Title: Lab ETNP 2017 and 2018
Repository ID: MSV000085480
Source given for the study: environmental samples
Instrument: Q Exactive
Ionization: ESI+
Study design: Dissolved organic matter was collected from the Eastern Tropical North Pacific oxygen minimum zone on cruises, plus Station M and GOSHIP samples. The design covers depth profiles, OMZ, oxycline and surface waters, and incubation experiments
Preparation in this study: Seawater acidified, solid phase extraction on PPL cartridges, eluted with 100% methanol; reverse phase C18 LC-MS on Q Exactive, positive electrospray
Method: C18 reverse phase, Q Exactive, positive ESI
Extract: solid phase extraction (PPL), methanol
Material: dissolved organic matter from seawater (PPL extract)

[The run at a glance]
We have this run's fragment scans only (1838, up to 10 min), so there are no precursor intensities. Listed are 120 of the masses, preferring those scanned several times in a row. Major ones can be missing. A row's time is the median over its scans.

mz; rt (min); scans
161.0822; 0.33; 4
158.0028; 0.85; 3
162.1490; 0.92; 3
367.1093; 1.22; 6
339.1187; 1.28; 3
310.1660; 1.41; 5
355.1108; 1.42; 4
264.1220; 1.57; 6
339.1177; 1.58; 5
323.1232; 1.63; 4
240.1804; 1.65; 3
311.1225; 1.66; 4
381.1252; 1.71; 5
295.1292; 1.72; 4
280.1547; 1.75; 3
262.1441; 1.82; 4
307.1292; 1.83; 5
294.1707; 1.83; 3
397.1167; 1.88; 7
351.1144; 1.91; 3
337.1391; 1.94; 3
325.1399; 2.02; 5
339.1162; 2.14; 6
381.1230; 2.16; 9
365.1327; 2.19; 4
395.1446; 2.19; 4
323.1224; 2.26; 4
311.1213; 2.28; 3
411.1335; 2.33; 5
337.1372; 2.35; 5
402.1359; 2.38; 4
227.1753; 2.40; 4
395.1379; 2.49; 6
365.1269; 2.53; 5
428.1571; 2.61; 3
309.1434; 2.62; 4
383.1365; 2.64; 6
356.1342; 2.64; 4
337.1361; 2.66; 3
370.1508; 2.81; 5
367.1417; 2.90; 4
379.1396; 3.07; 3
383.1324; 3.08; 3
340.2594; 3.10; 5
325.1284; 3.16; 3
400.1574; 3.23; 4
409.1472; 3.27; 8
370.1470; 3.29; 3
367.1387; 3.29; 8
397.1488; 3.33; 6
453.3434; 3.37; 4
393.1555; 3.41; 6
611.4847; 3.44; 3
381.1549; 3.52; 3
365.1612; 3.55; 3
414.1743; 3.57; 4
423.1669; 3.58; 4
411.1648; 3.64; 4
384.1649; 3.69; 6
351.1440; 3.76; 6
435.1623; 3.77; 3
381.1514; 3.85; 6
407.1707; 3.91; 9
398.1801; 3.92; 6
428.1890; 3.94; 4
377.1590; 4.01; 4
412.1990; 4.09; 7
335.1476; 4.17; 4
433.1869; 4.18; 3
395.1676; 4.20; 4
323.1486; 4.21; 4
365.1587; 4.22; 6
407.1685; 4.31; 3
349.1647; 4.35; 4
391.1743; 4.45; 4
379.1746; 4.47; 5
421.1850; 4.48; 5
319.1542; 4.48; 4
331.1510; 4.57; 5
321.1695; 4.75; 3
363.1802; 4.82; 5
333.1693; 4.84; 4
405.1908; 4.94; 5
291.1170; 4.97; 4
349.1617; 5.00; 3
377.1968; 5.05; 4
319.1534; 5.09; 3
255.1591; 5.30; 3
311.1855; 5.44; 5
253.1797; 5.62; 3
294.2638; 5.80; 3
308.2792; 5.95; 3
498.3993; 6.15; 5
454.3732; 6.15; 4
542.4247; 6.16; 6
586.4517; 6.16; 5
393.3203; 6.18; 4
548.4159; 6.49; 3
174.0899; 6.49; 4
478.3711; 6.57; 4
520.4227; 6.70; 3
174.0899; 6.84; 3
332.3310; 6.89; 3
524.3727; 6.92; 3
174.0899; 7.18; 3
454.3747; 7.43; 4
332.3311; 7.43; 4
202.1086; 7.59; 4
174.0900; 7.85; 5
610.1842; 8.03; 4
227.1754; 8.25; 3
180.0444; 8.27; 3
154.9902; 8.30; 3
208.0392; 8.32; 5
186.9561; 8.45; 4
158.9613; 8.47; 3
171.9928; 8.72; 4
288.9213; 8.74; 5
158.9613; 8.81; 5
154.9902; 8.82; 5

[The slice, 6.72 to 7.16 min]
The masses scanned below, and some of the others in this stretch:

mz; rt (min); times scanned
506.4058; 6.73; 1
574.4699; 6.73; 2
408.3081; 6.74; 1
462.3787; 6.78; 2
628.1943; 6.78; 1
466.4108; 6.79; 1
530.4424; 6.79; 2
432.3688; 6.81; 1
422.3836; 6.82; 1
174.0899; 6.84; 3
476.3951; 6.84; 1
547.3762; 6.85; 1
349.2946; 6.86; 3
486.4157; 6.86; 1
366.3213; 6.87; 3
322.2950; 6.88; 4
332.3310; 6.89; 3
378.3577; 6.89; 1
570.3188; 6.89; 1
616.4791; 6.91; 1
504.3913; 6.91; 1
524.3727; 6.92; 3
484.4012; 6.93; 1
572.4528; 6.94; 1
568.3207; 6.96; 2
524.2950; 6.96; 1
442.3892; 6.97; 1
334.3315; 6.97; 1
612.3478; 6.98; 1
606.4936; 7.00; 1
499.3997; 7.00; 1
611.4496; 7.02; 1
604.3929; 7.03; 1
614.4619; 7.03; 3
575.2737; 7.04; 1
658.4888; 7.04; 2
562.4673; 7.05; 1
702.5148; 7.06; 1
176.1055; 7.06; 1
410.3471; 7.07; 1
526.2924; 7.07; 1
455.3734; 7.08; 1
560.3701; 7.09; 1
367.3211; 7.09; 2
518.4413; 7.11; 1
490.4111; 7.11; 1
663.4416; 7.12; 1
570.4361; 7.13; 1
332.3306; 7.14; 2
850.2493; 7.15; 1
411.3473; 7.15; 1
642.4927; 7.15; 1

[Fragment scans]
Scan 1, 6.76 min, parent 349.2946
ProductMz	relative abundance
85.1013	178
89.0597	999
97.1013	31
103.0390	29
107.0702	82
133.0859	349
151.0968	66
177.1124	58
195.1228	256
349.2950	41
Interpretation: Ion formula C19H41O5+; adduct and structure open. Likely class: Organooxygen compounds.
Annotated peaks:
- m/z 85.1013 C6H13+
- m/z 107.0702 C4H11O3+
- m/z 151.0968 C6H15O4+
- m/z 195.1228 C8H19O5+
- m/z 349.2950 precursor

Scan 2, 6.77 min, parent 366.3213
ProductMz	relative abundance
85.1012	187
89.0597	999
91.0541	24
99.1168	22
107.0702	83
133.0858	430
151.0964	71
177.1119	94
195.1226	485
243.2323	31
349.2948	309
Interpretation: C19H44NO5+; most likely C19H40O5 as [M+NH4]+. No structure assigned. Likely class: Organooxygen compounds.
Possible structures for C19H40O5 [M+NH4]+ (probability):
- 2-[2-[2-(2-undecoxyethoxy)ethoxy]ethoxy]ethanol, CCCCCCCCCCCOCCOCCOCCOCCO, p=0.49
- other, p=0.51
Annotated peaks:
- m/z 85.1012 C6H13+
- m/z 107.0702 C4H11O3+
- m/z 151.0964 C6H15O4+
- m/z 195.1226 C8H19O5+
- m/z 349.2948 C19H41O5+ (loss of NH3)

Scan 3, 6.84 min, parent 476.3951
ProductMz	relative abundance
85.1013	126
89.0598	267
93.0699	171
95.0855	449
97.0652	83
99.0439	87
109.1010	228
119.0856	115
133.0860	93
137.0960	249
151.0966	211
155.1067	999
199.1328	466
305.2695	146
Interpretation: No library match. Tentative formulas, best first: C26H54NO6+, score 0.81. If right, neutral C26H50O6, [M+NH4]+. If C26H54NO6+: assigned product ions: 305.2695 C17H37O4+, 199.1328 C11H19O3+, 155.1067 C9H15O2+, 151.0966 C6H15O4+, 137.0960 C9H13O+, 119.0856 C9H11+, 109.1010 C8H13+, 99.0439 C5H7O2+, 97.0652 C6H9O+, 95.0855 C7H11+, 93.0699 C7H9+, 85.1013 C6H13+.

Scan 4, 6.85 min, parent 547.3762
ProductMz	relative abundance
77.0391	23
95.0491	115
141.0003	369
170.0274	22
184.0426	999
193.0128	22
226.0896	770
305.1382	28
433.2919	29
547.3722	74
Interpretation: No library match. Tentative formulas, best first: C28H55N2O6S+, score 0.17. Small ions: 95.0491 C6H7O+.

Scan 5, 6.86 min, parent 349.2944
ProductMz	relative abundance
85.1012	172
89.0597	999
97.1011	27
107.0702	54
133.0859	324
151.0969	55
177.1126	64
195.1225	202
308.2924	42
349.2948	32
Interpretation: Ion formula C19H41O5+; adduct and structure open. Likely class: Organooxygen compounds.
Annotated peaks:
- m/z 85.1012 C6H13+
- m/z 107.0702 C4H11O3+
- m/z 151.0969 C6H15O4+
- m/z 195.1225 C8H19O5+
- m/z 349.2948 precursor

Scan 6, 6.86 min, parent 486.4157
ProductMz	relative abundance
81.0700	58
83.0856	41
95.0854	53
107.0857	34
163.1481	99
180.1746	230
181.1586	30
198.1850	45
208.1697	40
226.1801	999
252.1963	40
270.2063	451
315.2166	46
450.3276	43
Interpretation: Best ion formula, uncertain: C28H56NO5+.
Annotated peaks:
- m/z 81.0700 C6H9+
- m/z 83.0856 C6H11+
- m/z 95.0854 C7H11+
- m/z 163.1481 C12H19+
- m/z 180.1746 C12H22N+
- m/z 198.1850 C12H24NO+
- m/z 226.1801 C13H24NO2+
- m/z 270.2063 C15H28NO3+
- m/z 315.2166 C17H31O5+

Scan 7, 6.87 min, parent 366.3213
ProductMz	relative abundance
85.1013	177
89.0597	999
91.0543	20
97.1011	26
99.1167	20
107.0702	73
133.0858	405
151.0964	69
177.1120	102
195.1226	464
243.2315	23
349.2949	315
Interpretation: C19H44NO5+; most likely C19H40O5 as [M+NH4]+. No structure assigned. Likely class: Organooxygen compounds.
Possible structures for C19H40O5 [M+NH4]+ (probability):
- 2-[2-[2-(2-undecoxyethoxy)ethoxy]ethoxy]ethanol, CCCCCCCCCCCOCCOCCOCCOCCO, p=0.49
- other, p=0.51
Annotated peaks:
- m/z 85.1013 C6H13+
- m/z 107.0702 C4H11O3+
- m/z 151.0964 C6H15O4+
- m/z 195.1226 C8H19O5+
- m/z 349.2949 C19H41O5+ (loss of NH3)

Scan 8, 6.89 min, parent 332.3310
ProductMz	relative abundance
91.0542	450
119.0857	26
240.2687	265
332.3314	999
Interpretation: [M]+ of C23H42N: Benzyl-dimethyl-tetradecylammonium, CCCCCCCCCCCCCC[N+](C)(C)Cc1ccccc1, or an isomer much like it. Likely class: Benzene and substituted derivatives.
Annotated peaks:
- m/z 91.0542 C7H7+
- m/z 119.0857 C9H11+
- m/z 240.2687 C16H34N+ (loss of C7H8)
- m/z 332.3314 precursor

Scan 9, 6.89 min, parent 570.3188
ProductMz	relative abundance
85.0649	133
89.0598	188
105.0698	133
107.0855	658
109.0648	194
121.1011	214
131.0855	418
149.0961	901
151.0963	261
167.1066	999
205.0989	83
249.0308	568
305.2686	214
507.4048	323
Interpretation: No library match. Tentative formulas, best first: C29H49NO8P+, score 0.37. Small ions: 149.0961 C10H13O+, 131.0855 C10H11+, 121.1011 C9H13+, 109.0648 C7H9O+, 107.0855 C8H11+, 105.0698 C8H9+, 89.0598 C4H9O2+, 85.0649 C5H9O+. Commonly read as 89.0598 (polyethylene glycol unit), though other structures fit.

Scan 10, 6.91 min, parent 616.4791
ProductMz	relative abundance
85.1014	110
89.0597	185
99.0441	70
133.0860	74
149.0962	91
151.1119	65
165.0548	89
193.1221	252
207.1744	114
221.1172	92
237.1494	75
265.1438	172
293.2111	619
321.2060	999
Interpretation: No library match. Tentative formulas, best first: C34H66NO8+, score 0.64. If C34H66NO8+: fragment formulas: 321.2060 C19H29O4+, 293.2111 C18H29O3+, 265.1438 C15H21O4+, 237.1494 C14H21O3+, 221.1172 C13H17O3+, 207.1744 C14H23O+, 193.1221 C12H17O2+, 165.0548 C9H9O3+, 151.1119 C10H15O+, 149.0962 C10H13O+, 99.0441 C5H7O2+, 85.1014 C6H13+.

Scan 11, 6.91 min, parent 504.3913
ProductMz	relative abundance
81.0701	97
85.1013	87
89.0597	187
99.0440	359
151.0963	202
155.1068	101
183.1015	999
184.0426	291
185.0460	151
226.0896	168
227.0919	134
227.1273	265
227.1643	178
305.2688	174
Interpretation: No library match. Tentative formulas, best first: C27H54NO7+, score 0.09. Small ions: 155.1068 C9H15O2+, 99.0440 C5H7O2+, 89.0597 C4H9O2+, 85.1013 C6H13+, 81.0701 C6H9+. Commonly read as 89.0597 (polyethylene glycol unit), though other structures fit.

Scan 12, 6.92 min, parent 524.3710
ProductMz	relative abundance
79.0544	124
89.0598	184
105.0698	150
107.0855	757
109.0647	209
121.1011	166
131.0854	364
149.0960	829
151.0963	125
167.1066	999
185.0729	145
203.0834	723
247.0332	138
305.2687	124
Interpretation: Best ion formula, uncertain: C33H50NO4+.
Annotated peaks:
- m/z 79.0544 C6H7+
- m/z 105.0698 C8H9+
- m/z 107.0855 C8H11+
- m/z 109.0647 C7H9O+
- m/z 121.1011 C9H13+
- m/z 131.0854 C10H11+
- m/z 149.0960 C10H13O+
- m/z 151.0963 C6H15O4+
- m/z 167.1066 C10H15O2+
- m/z 305.2687 C17H37O4+

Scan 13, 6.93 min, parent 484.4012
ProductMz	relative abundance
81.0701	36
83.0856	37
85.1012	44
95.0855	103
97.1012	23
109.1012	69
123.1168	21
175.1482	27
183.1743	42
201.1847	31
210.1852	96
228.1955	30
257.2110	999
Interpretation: Ion formula C28H54NO5+; adduct and structure open. Likely class: Glycerolipids.
Annotated peaks:
- m/z 85.1012 C6H13+
- m/z 95.0855 C7H11+
- m/z 109.1012 C8H13+
- m/z 183.1743 C12H23O+
- m/z 210.1852 C13H24NO+
- m/z 257.2110 C15H29O3+

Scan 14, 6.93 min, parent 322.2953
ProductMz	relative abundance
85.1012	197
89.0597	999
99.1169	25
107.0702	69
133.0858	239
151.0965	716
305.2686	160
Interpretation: [M+NH4]+ of C17H36O4; a weak lead is 2-[2-(2-undecoxyethoxy)ethoxy]ethanol, CCCCCCCCCCCOCCOCCOCCO or something close to it. Likely class: Organooxygen compounds.
Annotated peaks:
- m/z 85.1012 C6H13+
- m/z 107.0702 C4H11O3+
- m/z 151.0965 C6H15O4+
- m/z 305.2686 C17H37O4+ (loss of NH3)

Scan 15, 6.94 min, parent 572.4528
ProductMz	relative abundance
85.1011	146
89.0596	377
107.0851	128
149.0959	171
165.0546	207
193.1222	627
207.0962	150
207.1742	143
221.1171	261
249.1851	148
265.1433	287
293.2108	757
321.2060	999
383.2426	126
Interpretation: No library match. No formula scored well. Small ions: 149.0959 C10H13O+, 107.0851 C8H11+, 89.0596 C4H9O2+, 85.1011 C6H13+. Commonly read as 89.0596 (polyethylene glycol unit), though other structures fit.

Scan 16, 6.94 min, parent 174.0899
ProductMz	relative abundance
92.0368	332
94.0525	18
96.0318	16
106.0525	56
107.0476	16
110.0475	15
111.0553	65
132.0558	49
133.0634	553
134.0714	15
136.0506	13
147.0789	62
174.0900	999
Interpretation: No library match. No formula scored well. Mass differences fit HCN to 147.0789. Small ions: 132.0558 C7H6N3+.

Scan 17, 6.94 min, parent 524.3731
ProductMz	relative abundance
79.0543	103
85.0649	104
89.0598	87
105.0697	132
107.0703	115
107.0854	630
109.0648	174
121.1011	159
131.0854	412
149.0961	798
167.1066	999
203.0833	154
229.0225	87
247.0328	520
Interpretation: Best ion formula, uncertain: C33H50NO4+.
Annotated peaks:
- m/z 79.0543 C6H7+
- m/z 85.0649 C5H9O+
- m/z 105.0697 C8H9+
- m/z 107.0703 C4H11O3+
- m/z 107.0854 C8H11+
- m/z 109.0648 C7H9O+
- m/z 121.1011 C9H13+
- m/z 131.0854 C10H11+
- m/z 149.0961 C10H13O+
- m/z 167.1066 C10H15O2+

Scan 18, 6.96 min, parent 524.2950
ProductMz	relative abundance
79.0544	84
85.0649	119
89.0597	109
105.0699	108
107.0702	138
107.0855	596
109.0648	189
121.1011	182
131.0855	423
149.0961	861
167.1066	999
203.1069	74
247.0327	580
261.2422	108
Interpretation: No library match. No formula scored well. Small ions: 149.0961 C10H13O+, 131.0855 C10H11+, 121.1011 C9H13+, 109.0648 C7H9O+, 107.0855 C8H11+, 107.0702 C4H11O3+, 105.0699 C8H9+, 89.0597 C4H9O2+, 85.0649 C5H9O+, 79.0544 C6H7+.

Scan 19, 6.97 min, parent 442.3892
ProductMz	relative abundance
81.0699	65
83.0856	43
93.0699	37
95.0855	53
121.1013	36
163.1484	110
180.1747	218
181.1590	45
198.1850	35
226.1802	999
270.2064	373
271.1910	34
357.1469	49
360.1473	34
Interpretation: Ion formula C26H52NO4+; adduct and structure open.
Annotated peaks:
- m/z 81.0699 C6H9+
- m/z 83.0856 C6H11+
- m/z 95.0855 C7H11+
- m/z 163.1484 C12H19+
- m/z 180.1747 C12H22N+
- m/z 181.1590 C12H21O+
- m/z 226.1802 C13H24NO2+
- m/z 270.2064 C15H28NO3+

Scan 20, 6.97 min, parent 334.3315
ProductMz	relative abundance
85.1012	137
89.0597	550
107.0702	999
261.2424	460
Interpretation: [M+NH4]+ of C19H40O3; a weak lead is 2-(2-pentadecoxyethoxy)ethanol, CCCCCCCCCCCCCCCOCCOCCO or something close to it.
Possible structures for C19H40O3 [M+NH4]+ (probability):
- 2-(2-pentadecoxyethoxy)ethanol, CCCCCCCCCCCCCCCOCCOCCO, p=0.30
- CC(C)CCCCCCCCCCCCOCCOCCO (in silico), p=0.06
- 2-[2-(3,7,11-trimethyldodecoxy)ethoxy]ethanol, CC(C)CCCC(C)CCCC(C)CCOCCOCCO, p=0.03
- other, p=0.61
Annotated peaks:
- m/z 85.1012 C6H13+
- m/z 107.0702 C4H11O3+
- m/z 261.2424 C15H33O3+ (loss of C4H11N)

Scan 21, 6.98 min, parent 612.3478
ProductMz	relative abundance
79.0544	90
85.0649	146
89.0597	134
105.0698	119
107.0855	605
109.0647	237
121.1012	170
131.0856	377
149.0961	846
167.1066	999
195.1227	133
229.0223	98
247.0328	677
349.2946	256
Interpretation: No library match. Tentative formulas, best first: C28H55NO11P+, score 0.13. Small ions: 149.0961 C10H13O+, 131.0856 C10H11+, 121.1012 C9H13+, 109.0647 C7H9O+, 107.0855 C8H11+, 105.0698 C8H9+, 89.0597 C4H9O2+, 85.0649 C5H9O+, 79.0544 C6H7+.

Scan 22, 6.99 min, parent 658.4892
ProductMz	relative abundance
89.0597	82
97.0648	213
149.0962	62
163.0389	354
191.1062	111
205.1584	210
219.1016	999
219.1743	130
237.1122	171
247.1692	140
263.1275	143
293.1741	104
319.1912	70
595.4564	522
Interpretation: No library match. No formula scored well. Small ions: 149.0962 C10H13O+, 97.0648 C6H9O+, 89.0597 C4H9O2+.

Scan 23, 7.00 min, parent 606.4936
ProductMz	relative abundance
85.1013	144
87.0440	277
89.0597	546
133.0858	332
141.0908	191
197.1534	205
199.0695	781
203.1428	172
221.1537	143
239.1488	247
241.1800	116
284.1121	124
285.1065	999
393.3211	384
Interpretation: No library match. No formula scored well. Small ions: 141.0908 C8H13O2+, 133.0858 C6H13O3+, 89.0597 C4H9O2+, 87.0440 C4H7O2+, 85.1013 C6H13+. Commonly read as 133.0858 (polyethylene glycol unit), 89.0597 (polyethylene glycol unit), though other structures fit.

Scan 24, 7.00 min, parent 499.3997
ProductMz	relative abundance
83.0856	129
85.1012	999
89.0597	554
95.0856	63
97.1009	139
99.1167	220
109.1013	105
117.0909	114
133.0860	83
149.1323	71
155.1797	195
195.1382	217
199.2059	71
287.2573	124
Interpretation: Best ion formula, uncertain: C29H55O6+.
Annotated peaks:
- m/z 83.0856 C6H11+
- m/z 85.1012 C6H13+
- m/z 95.0856 C7H11+
- m/z 97.1009 C7H13+
- m/z 99.1167 C7H15+
- m/z 109.1013 C8H13+
- m/z 117.0909 C6H13O2+
- m/z 149.1323 C11H17+
- m/z 155.1797 C11H23+
- m/z 195.1382 C12H19O2+
- m/z 199.2059 C13H27O+
- m/z 287.2573 C17H35O3+

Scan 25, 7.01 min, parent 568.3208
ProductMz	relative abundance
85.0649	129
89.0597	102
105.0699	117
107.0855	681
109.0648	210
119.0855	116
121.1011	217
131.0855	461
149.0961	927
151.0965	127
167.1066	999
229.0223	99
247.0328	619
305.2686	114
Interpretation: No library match. No formula scored well. Small ions: 151.0965 C6H15O4+, 149.0961 C10H13O+, 131.0855 C10H11+, 121.1011 C9H13+, 119.0855 C9H11+, 109.0648 C7H9O+, 107.0855 C8H11+, 105.0699 C8H9+, 89.0597 C4H9O2+, 85.0649 C5H9O+.

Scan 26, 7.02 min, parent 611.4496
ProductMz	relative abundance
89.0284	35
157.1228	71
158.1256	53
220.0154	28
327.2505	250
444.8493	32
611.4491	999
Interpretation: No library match. Tentative formulas, best first: C33H64NaO8+, score 0.21. Small ions: 157.1228 C9H17O2+.

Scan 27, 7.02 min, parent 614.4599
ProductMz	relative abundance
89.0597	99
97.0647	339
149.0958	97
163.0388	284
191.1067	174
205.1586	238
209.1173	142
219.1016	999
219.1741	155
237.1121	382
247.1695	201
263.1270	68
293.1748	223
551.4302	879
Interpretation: C34H64NO8+; most likely C34H60O8 as [M+NH4]+. No structure assigned.
Annotated peaks:
- m/z 97.0647 C6H9O+
- m/z 149.0958 C10H13O+
- m/z 163.0388 C9H7O3+
- m/z 191.1067 C12H15O2+
- m/z 205.1586 C14H21O+
- m/z 209.1173 C12H17O3+
- m/z 219.1016 C13H15O3+
- m/z 219.1741 C15H23O+
- m/z 237.1121 C13H17O4+
- m/z 247.1695 C16H23O2+
- m/z 263.1270 C15H19O4+
- m/z 293.1748 C17H25O4+
- m/z 551.4302 C33H59O6+ (loss of CH5NO2)

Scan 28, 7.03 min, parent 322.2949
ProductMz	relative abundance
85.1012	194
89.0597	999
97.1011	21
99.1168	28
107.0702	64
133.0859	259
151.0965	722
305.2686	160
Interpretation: [M+NH4]+ of C17H36O4; a weak lead is 2-[2-(2-undecoxyethoxy)ethoxy]ethanol, CCCCCCCCCCCOCCOCCOCCO or something close to it. Likely class: Organooxygen compounds.
Annotated peaks:
- m/z 85.1012 C6H13+
- m/z 107.0702 C4H11O3+
- m/z 151.0965 C6H15O4+
- m/z 305.2686 C17H37O4+ (loss of NH3)

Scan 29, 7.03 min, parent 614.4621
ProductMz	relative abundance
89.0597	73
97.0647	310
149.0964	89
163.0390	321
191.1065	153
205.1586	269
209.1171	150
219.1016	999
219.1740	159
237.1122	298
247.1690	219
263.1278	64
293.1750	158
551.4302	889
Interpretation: C34H64NO8+; most likely C34H60O8 as [M+NH4]+. No structure assigned.
Annotated peaks:
- m/z 97.0647 C6H9O+
- m/z 149.0964 C10H13O+
- m/z 163.0390 C9H7O3+
- m/z 191.1065 C12H15O2+
- m/z 205.1586 C14H21O+
- m/z 209.1171 C12H17O3+
- m/z 219.1016 C13H15O3+
- m/z 219.1740 C15H23O+
- m/z 237.1122 C13H17O4+
- m/z 247.1690 C16H23O2+
- m/z 263.1278 C15H19O4+
- m/z 293.1750 C17H25O4+
- m/z 551.4302 C33H59O6+ (loss of CH5NO2)

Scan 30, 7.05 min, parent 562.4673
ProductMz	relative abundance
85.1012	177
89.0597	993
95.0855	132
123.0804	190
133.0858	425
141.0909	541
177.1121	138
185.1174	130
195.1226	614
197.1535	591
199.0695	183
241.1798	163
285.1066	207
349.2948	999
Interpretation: C31H64NO7+; most likely C31H60O7 as [M+NH4]+. No structure assigned.
Annotated peaks:
- m/z 85.1012 C6H13+
- m/z 95.0855 C7H11+
- m/z 123.0804 C8H11O+
- m/z 141.0909 C8H13O2+
- m/z 185.1174 C10H17O3+
- m/z 195.1226 C8H19O5+
- m/z 197.1535 C12H21O2+
- m/z 241.1798 C14H25O3+
- m/z 349.2948 C19H41O5+

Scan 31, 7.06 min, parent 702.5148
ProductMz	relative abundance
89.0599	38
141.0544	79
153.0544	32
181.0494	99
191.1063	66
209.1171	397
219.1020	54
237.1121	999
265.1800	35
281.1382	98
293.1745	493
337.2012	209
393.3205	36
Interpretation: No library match. Tentative formulas, best first: C38H72NO10+, score 0.82. If C38H72NO10+: assigned product ions: 337.2012 C19H29O5+, 293.1745 C17H25O4+, 281.1382 C15H21O5+, 237.1121 C13H17O4+, 219.1020 C13H15O3+, 209.1171 C12H17O3+, 191.1063 C12H15O2+, 181.0494 C9H9O4+, 141.0544 C7H9O3+.

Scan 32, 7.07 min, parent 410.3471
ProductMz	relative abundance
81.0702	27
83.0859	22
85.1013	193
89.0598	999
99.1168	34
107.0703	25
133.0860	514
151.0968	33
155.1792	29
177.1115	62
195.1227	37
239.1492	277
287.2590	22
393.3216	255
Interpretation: [M+NH4]+ of C21H44O6; a weak lead is 2-[2-[2-[2-(2-undecoxyethoxy)ethoxy]ethoxy]ethoxy]ethanol, CCCCCCCCCCCOCCOCCOCCOCCOCCO or something close to it. Likely class: Organooxygen compounds.
Annotated peaks:
- m/z 85.1013 C6H13+
- m/z 239.1492 C10H23O6+
- m/z 393.3216 C21H45O6+ (loss of NH3)

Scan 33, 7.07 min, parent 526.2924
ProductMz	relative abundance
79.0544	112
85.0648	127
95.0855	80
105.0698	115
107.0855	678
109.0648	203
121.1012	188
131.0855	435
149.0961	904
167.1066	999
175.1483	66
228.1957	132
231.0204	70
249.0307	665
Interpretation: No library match. Tentative formulas, best first: C27H45NO7P+, score 0.80. If right, neutral C27H44NO7P, [M+H]+. If C27H45NO7P+: peaks explained: 249.0307 C12H10O4P+, 231.0204 C12H8O3P+, 228.1957 C13H26NO2+, 175.1483 C13H19+, 167.1066 C10H15O2+, 149.0961 C10H13O+, 131.0855 C10H11+, 121.1012 C9H13+, 109.0648 C7H9O+, 107.0855 C8H11+, 105.0698 C8H9+, 95.0855 C7H11+, 85.0648 C5H9O+, 79.0544 C6H7+.

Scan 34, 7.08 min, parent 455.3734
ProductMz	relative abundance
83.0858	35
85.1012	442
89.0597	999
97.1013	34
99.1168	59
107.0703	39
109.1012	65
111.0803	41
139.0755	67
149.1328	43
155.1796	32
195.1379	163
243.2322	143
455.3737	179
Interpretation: Formula only (level 4): C27H50O5, [M+H]+.
Annotated peaks:
- m/z 85.1012 C6H13+
- m/z 99.1168 C7H15+
- m/z 109.1012 C8H13+
- m/z 111.0803 C7H11O+
- m/z 139.0755 C8H11O2+
- m/z 149.1328 C11H17+
- m/z 195.1379 C12H19O2+
- m/z 243.2322 C15H31O2+
- m/z 455.3737 precursor

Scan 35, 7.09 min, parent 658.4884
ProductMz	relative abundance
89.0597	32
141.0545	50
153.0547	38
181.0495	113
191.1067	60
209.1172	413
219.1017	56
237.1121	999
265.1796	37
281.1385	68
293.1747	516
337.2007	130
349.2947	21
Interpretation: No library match. Tentative formulas, best first: C36H68NO9+, score 0.82. If C36H68NO9+: fragment formulas: 337.2007 C19H29O5+, 293.1747 C17H25O4+, 281.1385 C15H21O5+, 237.1121 C13H17O4+, 219.1017 C13H15O3+, 209.1172 C12H17O3+, 191.1067 C12H15O2+, 181.0495 C9H9O4+, 141.0545 C7H9O3+.

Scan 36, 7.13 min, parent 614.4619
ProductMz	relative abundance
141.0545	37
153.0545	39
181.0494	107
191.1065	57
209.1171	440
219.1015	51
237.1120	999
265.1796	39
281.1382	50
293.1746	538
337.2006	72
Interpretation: C34H64NO8+; most likely C34H60O8 as [M+NH4]+. No structure assigned.
Annotated peaks:
- m/z 181.0494 C9H9O4+
- m/z 191.1065 C12H15O2+
- m/z 209.1171 C12H17O3+
- m/z 219.1015 C13H15O3+
- m/z 237.1120 C13H17O4+
- m/z 281.1382 C15H21O5+
- m/z 293.1746 C17H25O4+
- m/z 337.2006 C19H29O5+

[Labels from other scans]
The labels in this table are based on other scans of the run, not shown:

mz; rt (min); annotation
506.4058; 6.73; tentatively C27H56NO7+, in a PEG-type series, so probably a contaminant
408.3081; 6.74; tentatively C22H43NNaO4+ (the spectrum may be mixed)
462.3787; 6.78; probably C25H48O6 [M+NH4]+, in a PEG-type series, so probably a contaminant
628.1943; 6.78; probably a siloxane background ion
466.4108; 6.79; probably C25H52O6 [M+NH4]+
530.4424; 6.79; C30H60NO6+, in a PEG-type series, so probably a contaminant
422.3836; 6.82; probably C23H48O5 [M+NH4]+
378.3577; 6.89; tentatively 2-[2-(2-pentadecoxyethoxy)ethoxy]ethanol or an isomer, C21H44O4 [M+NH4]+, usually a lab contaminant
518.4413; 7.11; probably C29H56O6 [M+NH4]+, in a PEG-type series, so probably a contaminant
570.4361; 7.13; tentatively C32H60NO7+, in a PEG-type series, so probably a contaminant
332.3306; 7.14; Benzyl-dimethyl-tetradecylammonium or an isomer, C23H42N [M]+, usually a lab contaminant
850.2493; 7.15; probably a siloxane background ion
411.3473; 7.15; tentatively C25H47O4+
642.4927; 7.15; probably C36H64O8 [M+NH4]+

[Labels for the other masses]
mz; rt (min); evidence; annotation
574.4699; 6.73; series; probably an ethoxylated polymer, in a series with steps of C2H4O
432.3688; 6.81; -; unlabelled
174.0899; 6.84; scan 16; unlabelled
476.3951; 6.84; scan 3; unlabelled
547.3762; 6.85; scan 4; unlabelled
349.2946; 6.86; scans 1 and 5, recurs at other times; C19H41O5+ (perhaps background, or a peak's tail)
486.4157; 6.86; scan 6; tentatively C28H56NO5+, in a PEG-type series, so probably a contaminant
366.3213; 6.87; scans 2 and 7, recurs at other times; probably C19H40O5 [M+NH4]+ (perhaps background, or a peak's tail)
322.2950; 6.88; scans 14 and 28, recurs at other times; tentatively 2-[2-(2-undecoxyethoxy)ethoxy]ethanol or an isomer, C17H36O4 [M+NH4]+, usually a lab contaminant (perhaps background, or a peak's tail)
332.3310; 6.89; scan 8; Benzyl-dimethyl-tetradecylammonium or an isomer, C23H42N [M]+, usually a lab contaminant
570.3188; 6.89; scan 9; unlabelled
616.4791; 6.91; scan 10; unlabelled
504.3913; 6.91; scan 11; unlabelled
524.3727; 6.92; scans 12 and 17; tentatively C33H50NO4+
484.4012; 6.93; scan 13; C28H54NO5+
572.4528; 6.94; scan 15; unlabelled
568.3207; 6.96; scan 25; unlabelled
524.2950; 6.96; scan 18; unlabelled
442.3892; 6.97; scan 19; C26H52NO4+, in a PEG-type series, so probably a contaminant
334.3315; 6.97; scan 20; tentatively 2-(2-pentadecoxyethoxy)ethanol or an isomer, C19H40O3 [M+NH4]+, usually a lab contaminant
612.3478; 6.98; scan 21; unlabelled
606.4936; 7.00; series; probably an ethoxylated polymer, in a series with steps of C2H4O
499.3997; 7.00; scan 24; tentatively C29H55O6+
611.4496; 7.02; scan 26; unlabelled
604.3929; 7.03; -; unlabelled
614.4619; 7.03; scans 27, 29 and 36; probably C34H60O8 [M+NH4]+, in a PEG-type series, so probably a contaminant
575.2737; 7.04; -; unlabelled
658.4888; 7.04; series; probably an ethoxylated polymer, in a series with steps of C2H4O
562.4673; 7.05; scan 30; probably C31H60O7 [M+NH4]+, in a PEG-type series, so probably a contaminant
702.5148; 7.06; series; probably an ethoxylated polymer, in a series with steps of C2H4O
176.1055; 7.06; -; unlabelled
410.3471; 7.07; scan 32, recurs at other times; tentatively 2-[2-[2-[2-(2-undecoxyethoxy)ethoxy]ethoxy]ethoxy]ethanol or an isomer, C21H44O6 [M+NH4]+, usually a lab contaminant (perhaps background, or a peak's tail)
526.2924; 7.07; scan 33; unlabelled
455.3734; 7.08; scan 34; probably C27H50O5 [M+H]+
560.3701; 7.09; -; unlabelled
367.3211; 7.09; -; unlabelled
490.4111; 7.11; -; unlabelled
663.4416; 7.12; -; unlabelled